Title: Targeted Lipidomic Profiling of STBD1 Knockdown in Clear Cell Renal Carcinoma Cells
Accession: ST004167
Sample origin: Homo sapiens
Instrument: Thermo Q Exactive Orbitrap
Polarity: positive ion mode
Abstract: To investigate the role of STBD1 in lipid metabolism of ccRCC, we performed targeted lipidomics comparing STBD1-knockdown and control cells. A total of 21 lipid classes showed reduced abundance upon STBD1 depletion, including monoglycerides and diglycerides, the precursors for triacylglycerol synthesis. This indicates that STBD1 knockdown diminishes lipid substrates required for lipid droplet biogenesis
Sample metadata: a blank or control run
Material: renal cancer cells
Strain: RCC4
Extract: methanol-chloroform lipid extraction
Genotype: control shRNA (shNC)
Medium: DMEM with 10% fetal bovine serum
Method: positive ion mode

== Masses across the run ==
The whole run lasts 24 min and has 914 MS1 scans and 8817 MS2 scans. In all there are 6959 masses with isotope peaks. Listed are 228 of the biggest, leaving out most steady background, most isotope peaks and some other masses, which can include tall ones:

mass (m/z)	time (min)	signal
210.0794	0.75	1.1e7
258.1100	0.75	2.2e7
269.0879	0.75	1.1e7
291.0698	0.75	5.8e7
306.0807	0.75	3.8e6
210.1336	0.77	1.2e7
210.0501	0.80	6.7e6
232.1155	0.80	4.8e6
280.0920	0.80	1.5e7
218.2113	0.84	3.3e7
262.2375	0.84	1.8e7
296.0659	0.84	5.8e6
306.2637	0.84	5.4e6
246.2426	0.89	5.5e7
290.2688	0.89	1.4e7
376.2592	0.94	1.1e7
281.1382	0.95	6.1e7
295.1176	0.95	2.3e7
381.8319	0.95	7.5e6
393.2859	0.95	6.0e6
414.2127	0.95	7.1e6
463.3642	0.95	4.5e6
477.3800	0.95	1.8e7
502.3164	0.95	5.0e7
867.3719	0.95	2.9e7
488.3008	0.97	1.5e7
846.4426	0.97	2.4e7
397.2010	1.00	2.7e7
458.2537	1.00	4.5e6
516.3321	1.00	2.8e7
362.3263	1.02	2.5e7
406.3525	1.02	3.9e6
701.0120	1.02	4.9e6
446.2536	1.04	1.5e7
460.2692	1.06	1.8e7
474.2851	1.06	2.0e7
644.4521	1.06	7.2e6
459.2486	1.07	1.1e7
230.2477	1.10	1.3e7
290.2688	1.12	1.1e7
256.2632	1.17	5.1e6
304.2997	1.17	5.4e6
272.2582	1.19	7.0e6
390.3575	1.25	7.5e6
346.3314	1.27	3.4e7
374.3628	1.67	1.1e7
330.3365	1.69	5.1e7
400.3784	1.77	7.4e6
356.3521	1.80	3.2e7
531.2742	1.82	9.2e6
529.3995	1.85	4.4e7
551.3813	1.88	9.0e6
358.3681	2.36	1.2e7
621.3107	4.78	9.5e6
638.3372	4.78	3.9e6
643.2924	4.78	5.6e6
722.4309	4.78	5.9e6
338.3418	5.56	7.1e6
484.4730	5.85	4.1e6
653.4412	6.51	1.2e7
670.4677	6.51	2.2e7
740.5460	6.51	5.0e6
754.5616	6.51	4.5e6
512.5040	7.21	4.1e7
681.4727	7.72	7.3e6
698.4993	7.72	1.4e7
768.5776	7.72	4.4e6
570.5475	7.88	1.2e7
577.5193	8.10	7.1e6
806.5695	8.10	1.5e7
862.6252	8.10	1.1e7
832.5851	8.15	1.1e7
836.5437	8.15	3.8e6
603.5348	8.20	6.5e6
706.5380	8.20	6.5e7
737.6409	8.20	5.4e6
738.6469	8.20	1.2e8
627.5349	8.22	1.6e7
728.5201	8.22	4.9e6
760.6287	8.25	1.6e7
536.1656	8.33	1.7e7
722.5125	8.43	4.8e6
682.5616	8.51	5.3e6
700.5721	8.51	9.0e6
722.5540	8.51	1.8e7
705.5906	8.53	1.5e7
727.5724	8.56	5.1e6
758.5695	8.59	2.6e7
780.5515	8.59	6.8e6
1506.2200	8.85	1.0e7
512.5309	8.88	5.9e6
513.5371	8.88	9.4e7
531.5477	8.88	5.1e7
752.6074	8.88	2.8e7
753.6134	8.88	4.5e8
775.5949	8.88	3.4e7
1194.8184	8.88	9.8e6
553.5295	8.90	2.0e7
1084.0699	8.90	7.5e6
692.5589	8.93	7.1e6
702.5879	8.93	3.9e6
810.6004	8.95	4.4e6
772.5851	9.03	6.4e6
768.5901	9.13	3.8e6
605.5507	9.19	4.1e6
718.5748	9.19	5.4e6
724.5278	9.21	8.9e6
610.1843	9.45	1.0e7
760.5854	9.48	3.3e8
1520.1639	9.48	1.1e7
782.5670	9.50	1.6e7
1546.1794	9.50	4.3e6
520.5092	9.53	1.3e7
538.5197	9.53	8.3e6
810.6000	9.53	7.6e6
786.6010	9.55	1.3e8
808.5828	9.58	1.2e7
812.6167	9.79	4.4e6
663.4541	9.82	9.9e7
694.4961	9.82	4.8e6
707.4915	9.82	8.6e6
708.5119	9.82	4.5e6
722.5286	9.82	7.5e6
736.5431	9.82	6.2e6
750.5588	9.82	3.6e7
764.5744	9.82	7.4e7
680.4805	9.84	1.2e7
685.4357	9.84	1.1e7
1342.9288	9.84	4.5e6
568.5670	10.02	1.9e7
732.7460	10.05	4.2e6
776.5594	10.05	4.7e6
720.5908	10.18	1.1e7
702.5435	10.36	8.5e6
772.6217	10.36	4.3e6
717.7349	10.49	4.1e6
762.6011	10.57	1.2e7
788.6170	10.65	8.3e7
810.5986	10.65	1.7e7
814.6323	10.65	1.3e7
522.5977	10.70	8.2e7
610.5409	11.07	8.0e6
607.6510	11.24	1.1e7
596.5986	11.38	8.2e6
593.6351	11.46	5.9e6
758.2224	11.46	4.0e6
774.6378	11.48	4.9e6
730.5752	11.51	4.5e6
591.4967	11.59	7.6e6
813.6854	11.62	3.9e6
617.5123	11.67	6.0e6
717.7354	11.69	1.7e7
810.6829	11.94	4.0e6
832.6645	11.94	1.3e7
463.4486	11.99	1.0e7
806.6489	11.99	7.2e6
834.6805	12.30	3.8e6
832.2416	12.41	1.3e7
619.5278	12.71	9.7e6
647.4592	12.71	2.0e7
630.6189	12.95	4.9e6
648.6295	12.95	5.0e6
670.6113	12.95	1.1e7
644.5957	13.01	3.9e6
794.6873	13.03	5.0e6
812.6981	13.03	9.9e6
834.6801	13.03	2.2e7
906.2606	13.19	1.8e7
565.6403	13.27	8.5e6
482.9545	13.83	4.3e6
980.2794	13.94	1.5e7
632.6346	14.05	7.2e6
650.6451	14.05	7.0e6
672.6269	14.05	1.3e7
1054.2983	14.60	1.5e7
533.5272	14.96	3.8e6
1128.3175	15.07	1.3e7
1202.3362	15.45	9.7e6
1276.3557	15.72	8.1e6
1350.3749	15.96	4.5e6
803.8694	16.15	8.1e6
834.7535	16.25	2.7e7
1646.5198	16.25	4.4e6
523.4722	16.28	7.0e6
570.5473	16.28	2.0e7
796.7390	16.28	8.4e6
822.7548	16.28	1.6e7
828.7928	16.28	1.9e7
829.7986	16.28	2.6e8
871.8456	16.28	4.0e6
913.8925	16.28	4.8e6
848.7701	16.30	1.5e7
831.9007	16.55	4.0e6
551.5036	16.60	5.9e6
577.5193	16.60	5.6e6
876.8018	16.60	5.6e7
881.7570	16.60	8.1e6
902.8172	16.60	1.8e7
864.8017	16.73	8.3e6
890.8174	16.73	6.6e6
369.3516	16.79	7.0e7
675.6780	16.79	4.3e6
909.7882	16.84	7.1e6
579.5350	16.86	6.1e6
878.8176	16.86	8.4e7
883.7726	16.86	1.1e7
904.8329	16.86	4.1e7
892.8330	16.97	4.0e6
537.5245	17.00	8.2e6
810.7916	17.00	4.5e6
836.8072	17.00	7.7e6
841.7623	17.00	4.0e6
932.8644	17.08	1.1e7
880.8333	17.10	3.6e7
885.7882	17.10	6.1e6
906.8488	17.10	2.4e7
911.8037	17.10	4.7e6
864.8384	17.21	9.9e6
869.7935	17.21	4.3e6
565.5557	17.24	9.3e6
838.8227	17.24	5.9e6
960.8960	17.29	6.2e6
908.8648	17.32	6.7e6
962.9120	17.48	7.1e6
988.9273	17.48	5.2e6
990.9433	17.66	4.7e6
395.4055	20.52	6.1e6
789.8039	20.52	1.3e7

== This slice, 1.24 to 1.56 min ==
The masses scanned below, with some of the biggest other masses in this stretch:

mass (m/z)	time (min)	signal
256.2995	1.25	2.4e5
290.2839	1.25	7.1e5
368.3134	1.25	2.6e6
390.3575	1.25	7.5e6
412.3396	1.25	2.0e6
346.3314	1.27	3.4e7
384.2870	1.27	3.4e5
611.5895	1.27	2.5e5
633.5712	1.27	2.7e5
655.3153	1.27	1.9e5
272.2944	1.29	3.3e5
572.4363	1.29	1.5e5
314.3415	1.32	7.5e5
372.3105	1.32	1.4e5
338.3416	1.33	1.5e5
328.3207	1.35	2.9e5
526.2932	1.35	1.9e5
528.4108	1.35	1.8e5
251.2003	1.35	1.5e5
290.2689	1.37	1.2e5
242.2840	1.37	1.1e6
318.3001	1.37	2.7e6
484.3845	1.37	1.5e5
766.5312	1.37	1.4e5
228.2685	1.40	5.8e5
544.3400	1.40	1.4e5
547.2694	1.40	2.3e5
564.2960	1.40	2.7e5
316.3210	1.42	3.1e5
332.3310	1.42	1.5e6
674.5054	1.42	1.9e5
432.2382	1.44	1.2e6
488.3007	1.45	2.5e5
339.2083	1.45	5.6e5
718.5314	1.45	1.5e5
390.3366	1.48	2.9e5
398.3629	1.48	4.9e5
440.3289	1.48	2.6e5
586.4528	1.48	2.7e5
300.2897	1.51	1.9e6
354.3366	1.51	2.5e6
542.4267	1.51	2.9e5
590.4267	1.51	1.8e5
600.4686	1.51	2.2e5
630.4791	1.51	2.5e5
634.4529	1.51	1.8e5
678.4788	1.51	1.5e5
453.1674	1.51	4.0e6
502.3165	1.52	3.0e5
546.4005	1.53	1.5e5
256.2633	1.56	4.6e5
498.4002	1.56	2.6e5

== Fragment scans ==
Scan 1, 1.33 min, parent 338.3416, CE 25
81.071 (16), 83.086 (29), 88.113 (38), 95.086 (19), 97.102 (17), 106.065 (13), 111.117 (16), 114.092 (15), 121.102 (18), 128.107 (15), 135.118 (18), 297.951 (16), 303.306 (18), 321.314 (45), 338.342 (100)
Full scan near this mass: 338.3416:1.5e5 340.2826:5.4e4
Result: The ion is C22H44NO+. Class: Fatty Acyls.
Peak assignments:
  81.071 = C6H9+
  83.086 = C6H11+
  88.113 = C5H14N+
  95.086 = C7H11+
  97.102 = C7H13+
  111.117 = C8H15+
  114.092 = C6H12NO+
  121.102 = C9H13+
  128.107 = C7H14NO+
  135.118 = C10H15+
  303.306 = C22H39+ (H2O + NH3 lost)
  338.342 = precursor

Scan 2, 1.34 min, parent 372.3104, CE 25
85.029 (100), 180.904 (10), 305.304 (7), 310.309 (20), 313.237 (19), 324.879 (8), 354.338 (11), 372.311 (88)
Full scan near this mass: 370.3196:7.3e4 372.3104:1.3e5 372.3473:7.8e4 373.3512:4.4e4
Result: Tentative composition C21H42NO4+.
Peak assignments:
  85.029 = C4H5O2+
  372.311 = precursor

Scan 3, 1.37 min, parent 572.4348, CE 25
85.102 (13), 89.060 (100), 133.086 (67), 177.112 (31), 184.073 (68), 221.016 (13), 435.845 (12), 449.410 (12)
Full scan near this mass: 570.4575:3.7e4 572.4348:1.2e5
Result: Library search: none. No confident formula. Low-mass fragments fit 89.060 C4H9O2+, 85.102 C6H13+. Often a marker: 89.060 (polyethylene glycol unit); isomers are possible.

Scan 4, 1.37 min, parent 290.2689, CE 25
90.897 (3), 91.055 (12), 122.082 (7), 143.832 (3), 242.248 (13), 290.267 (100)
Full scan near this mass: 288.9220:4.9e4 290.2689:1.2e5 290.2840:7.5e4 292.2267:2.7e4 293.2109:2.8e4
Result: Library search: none. No confident formula. Low-mass fragments fit 122.082 C4H12NO3+.

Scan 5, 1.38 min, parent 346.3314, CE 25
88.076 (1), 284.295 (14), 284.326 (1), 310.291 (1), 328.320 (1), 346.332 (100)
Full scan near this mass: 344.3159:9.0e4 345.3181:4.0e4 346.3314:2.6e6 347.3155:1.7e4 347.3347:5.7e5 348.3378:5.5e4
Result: The ion is C20H44NO3+.

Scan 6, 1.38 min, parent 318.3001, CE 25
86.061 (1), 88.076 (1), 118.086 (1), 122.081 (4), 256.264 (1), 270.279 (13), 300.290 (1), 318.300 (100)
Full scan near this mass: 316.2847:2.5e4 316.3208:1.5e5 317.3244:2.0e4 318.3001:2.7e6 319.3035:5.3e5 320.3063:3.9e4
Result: The ion is C18H40NO3+.

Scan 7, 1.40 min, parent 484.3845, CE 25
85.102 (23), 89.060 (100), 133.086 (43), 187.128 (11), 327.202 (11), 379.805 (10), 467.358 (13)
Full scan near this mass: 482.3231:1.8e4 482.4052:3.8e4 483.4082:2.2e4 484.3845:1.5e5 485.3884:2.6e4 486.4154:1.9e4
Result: Tentatively CCCCCCCCCCOCCOCCOCCOCCOCCOCCOCCO or a related isomer (C24H50O8, [M+NH4]+). Class: Organooxygen compounds.
Peak assignments:
  85.102 = C6H13+
  89.060 = C4H9O2+
  133.086 = C6H13O3+
  327.202 = C14H31O8+

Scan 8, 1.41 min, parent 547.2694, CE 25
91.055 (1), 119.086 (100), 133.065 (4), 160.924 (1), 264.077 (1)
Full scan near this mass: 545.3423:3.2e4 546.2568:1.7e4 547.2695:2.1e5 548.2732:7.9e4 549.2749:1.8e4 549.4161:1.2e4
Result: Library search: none. Candidate ion formulas, none certain: C33H39O7+, score 0.76. Top candidate: [M+H]+ of C33H38O7. Low-mass fragments fit 119.086 C9H11+.

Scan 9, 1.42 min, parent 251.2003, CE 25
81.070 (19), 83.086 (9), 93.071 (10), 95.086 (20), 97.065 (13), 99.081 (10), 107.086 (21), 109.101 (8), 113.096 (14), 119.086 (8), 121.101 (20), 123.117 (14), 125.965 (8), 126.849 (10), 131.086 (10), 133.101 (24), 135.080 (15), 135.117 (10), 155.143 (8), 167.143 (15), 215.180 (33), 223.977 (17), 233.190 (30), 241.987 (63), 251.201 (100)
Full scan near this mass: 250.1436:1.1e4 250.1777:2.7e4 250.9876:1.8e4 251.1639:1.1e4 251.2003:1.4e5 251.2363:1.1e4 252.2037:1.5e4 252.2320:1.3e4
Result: The ion is C16H27O2+.
Peak assignments:
  81.070 = C6H9+
  83.086 = C6H11+
  93.071 = C7H9+
  95.086 = C7H11+
  97.065 = C6H9O+
  99.081 = C6H11O+
  107.086 = C8H11+
  109.101 = C8H13+
  113.096 = C7H13O+
  119.086 = C9H11+
  121.101 = C9H13+
  123.117 = C9H15+
  131.086 = C10H11+
  133.101 = C10H13+
  135.117 = C10H15+
  155.143 = C10H19O+ (C6H8O lost)
  215.180 = C16H23+ (2 H2O lost)
  233.190 = C16H25O+ (H2O lost)
  251.201 = precursor

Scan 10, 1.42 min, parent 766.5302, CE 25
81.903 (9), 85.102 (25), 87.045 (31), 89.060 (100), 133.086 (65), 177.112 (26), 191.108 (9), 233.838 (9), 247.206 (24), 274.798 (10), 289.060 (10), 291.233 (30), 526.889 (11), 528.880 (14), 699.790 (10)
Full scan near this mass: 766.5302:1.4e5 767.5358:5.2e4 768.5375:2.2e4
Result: Tentatively CCCCCCCCCc1ccc(OCCOCCOCCOCCOCCOCCOCCOCCOCCOCCOCCOCCO)cc1 (C39H72O13, [M+NH4]+).
Structure candidates for C39H72O13 [M+NH4]+, most likely first:
  0.69 CCCCCCCCCc1ccc(OCCOCCOCCOCCOCCOCCOCCOCCOCCOCCOCCOCCO)cc1
  0.31 other
Peak assignments:
  85.102 = C6H13+
  87.045 = C4H7O2+
  89.060 = C4H9O2+
  133.086 = C6H13O3+
  177.112 = C8H17O4+
  191.108 = C12H15O2+
  291.233 = C19H31O2+

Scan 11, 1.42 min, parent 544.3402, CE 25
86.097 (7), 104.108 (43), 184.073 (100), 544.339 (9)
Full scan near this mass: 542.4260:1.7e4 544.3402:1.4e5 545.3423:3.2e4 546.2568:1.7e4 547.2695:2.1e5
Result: Tentatively the lipid LPC 20:4 (C28H50NO7P, [M+H]+).
Peak assignments:
  86.097 = C5H12N+
  104.108 = C5H14NO+
  184.073 = C5H15NO4P+
  544.339 = precursor

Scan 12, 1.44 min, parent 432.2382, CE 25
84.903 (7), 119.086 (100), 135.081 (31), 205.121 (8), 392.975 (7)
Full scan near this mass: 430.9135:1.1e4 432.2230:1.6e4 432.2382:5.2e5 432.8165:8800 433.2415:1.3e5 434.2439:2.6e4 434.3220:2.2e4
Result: Tentative composition C24H34NO6+.
Peak assignments:
  119.086 = C9H11+
  135.081 = C9H11O+

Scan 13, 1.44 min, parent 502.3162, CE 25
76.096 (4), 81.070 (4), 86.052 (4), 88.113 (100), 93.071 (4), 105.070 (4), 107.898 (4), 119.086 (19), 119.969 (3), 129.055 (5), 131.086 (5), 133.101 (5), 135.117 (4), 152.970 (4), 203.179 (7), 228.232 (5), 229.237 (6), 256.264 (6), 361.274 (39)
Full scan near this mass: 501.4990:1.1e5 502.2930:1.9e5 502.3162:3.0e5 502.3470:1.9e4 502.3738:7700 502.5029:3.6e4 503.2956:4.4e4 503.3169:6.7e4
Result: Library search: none. No confident formula. Low-mass fragments fit 119.086 C9H11+, 88.113 C5H14N+.

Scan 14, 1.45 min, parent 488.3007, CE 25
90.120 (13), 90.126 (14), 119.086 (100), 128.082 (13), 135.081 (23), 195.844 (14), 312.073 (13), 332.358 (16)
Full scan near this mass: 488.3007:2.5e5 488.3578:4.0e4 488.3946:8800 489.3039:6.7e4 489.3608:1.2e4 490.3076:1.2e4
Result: Tentative composition C28H42NO6+. A better scan would help confirm this.
Peak assignments:
  119.086 = C9H11+
  135.081 = C9H11O+

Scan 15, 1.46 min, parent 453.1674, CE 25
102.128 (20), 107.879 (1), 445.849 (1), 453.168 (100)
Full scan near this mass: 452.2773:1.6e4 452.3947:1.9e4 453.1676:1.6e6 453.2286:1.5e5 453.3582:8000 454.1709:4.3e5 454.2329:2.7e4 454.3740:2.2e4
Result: Tentative composition C24H30KO6+. This ion alone may not settle the call.

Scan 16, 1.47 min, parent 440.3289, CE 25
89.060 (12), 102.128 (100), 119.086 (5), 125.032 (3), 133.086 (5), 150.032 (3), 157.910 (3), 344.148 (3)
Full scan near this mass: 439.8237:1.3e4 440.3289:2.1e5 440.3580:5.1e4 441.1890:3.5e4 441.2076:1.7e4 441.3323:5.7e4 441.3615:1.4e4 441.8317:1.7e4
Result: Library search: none. Candidate ion formulas, none certain: C25H47NO3P+, score 0.28. Low-mass fragments fit 119.086 C9H11+, 102.128 C6H16N+, 89.060 C4H9O2+.

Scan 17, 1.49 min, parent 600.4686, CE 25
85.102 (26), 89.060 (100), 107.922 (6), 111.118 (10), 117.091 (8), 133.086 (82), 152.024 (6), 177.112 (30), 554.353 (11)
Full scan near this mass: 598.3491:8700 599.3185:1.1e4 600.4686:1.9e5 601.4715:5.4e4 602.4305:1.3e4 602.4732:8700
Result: [M+NH4]+ of C30H62O10; probably Polidocanol, CCCCCCCCCCCCOCCOCCOCCOCCOCCOCCOCCOCCOCCO or a near isomer. Class: Organooxygen compounds.
Peak assignments:
  85.102 = C6H13+
  89.060 = C4H9O2+
  111.118 = C8H15+
  117.091 = C6H13O2+
  133.086 = C6H13O3+
  177.112 = C8H17O4+

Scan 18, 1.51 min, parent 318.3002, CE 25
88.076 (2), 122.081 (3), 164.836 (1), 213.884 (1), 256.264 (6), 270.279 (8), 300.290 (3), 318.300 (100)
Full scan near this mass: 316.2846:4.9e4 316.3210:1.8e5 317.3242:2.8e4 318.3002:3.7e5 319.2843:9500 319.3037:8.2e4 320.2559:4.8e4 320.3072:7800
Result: The ion is C18H40NO3+.

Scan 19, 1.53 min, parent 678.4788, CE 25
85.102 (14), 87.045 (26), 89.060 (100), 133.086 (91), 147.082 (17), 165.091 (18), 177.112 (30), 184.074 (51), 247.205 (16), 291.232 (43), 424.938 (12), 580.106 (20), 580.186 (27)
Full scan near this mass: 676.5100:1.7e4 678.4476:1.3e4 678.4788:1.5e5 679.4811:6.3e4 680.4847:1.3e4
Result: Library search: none. No confident formula. Low-mass fragments fit 89.060 C4H9O2+, 87.045 C4H7O2+, 85.102 C6H13+. Often a marker: 89.060 (polyethylene glycol unit); isomers are possible.

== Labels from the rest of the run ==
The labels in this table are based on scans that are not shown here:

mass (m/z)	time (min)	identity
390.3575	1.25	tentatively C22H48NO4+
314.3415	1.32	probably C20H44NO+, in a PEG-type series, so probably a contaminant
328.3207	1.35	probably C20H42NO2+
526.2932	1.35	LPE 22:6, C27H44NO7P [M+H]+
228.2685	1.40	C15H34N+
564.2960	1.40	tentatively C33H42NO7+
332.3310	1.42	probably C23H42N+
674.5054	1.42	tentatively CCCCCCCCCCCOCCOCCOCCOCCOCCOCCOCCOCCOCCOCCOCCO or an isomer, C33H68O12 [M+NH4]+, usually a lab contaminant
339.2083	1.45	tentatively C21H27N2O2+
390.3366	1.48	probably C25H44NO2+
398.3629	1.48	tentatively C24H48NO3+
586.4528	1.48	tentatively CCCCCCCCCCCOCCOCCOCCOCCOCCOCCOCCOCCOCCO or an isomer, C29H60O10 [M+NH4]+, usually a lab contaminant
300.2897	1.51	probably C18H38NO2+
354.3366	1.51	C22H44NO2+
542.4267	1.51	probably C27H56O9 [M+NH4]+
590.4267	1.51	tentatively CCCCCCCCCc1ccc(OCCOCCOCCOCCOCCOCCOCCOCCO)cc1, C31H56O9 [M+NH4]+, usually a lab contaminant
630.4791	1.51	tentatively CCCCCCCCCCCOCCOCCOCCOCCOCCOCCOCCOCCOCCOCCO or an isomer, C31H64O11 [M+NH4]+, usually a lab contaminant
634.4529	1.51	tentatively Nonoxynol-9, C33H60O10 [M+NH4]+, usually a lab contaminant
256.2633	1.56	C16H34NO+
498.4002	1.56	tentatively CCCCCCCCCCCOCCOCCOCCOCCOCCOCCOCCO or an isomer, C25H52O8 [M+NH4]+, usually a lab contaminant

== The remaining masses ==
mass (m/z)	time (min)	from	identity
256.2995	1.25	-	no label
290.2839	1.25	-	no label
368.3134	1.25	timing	probably [M+Na]+ of the molecule that gives 346.3314 (C20H43NO3)
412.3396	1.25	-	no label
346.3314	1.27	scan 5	probably C20H44NO3+, which with 368.3134 and 384.2870 fits [M+H]+ of C20H43NO3
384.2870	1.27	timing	probably [M+K]+ of the molecule that gives 346.3314 (C20H43NO3)
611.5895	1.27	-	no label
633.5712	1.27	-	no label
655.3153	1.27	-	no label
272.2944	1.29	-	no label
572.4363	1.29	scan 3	no label
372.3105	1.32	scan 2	tentatively C21H42NO4+
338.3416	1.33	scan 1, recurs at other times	C22H44NO+ (perhaps background, or a peak's tail)
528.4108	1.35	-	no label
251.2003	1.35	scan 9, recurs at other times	C16H27O2+ (perhaps background, or a peak's tail)
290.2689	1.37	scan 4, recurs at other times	no label (perhaps background, or a peak's tail)
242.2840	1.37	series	likely a PEG-type polymer or detergent, in a series 44.026 Da apart in neutral mass
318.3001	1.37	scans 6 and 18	probably C18H40NO3+
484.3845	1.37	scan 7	tentatively CCCCCCCCCCOCCOCCOCCOCCOCCOCCOCCO or an isomer, C24H50O8 [M+NH4]+, usually a lab contaminant
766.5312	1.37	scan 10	tentatively CCCCCCCCCc1ccc(OCCOCCOCCOCCOCCOCCOCCOCCOCCOCCOCCOCCO)cc1, C39H72O13 [M+NH4]+, usually a lab contaminant
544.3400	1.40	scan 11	tentatively LPC 20:4, C28H50NO7P [M+H]+
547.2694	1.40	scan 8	no label
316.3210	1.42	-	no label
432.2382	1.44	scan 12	tentatively C24H34NO6+
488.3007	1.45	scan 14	tentatively C28H42NO6+
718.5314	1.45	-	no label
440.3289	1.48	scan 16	no label
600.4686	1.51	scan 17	likely Polidocanol or an isomer, C30H62O10 [M+NH4]+, usually a lab contaminant
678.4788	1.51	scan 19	no label
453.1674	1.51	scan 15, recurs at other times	tentatively C24H30KO6+ (perhaps background, or a peak's tail)
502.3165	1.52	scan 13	no label
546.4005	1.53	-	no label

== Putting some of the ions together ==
- At 1.27 min, 3 masses probably come from one molecule, C20H43NO3: 346.3314 [M+H]+, 368.3134 [M+Na]+ and 384.2870 [M+K]+.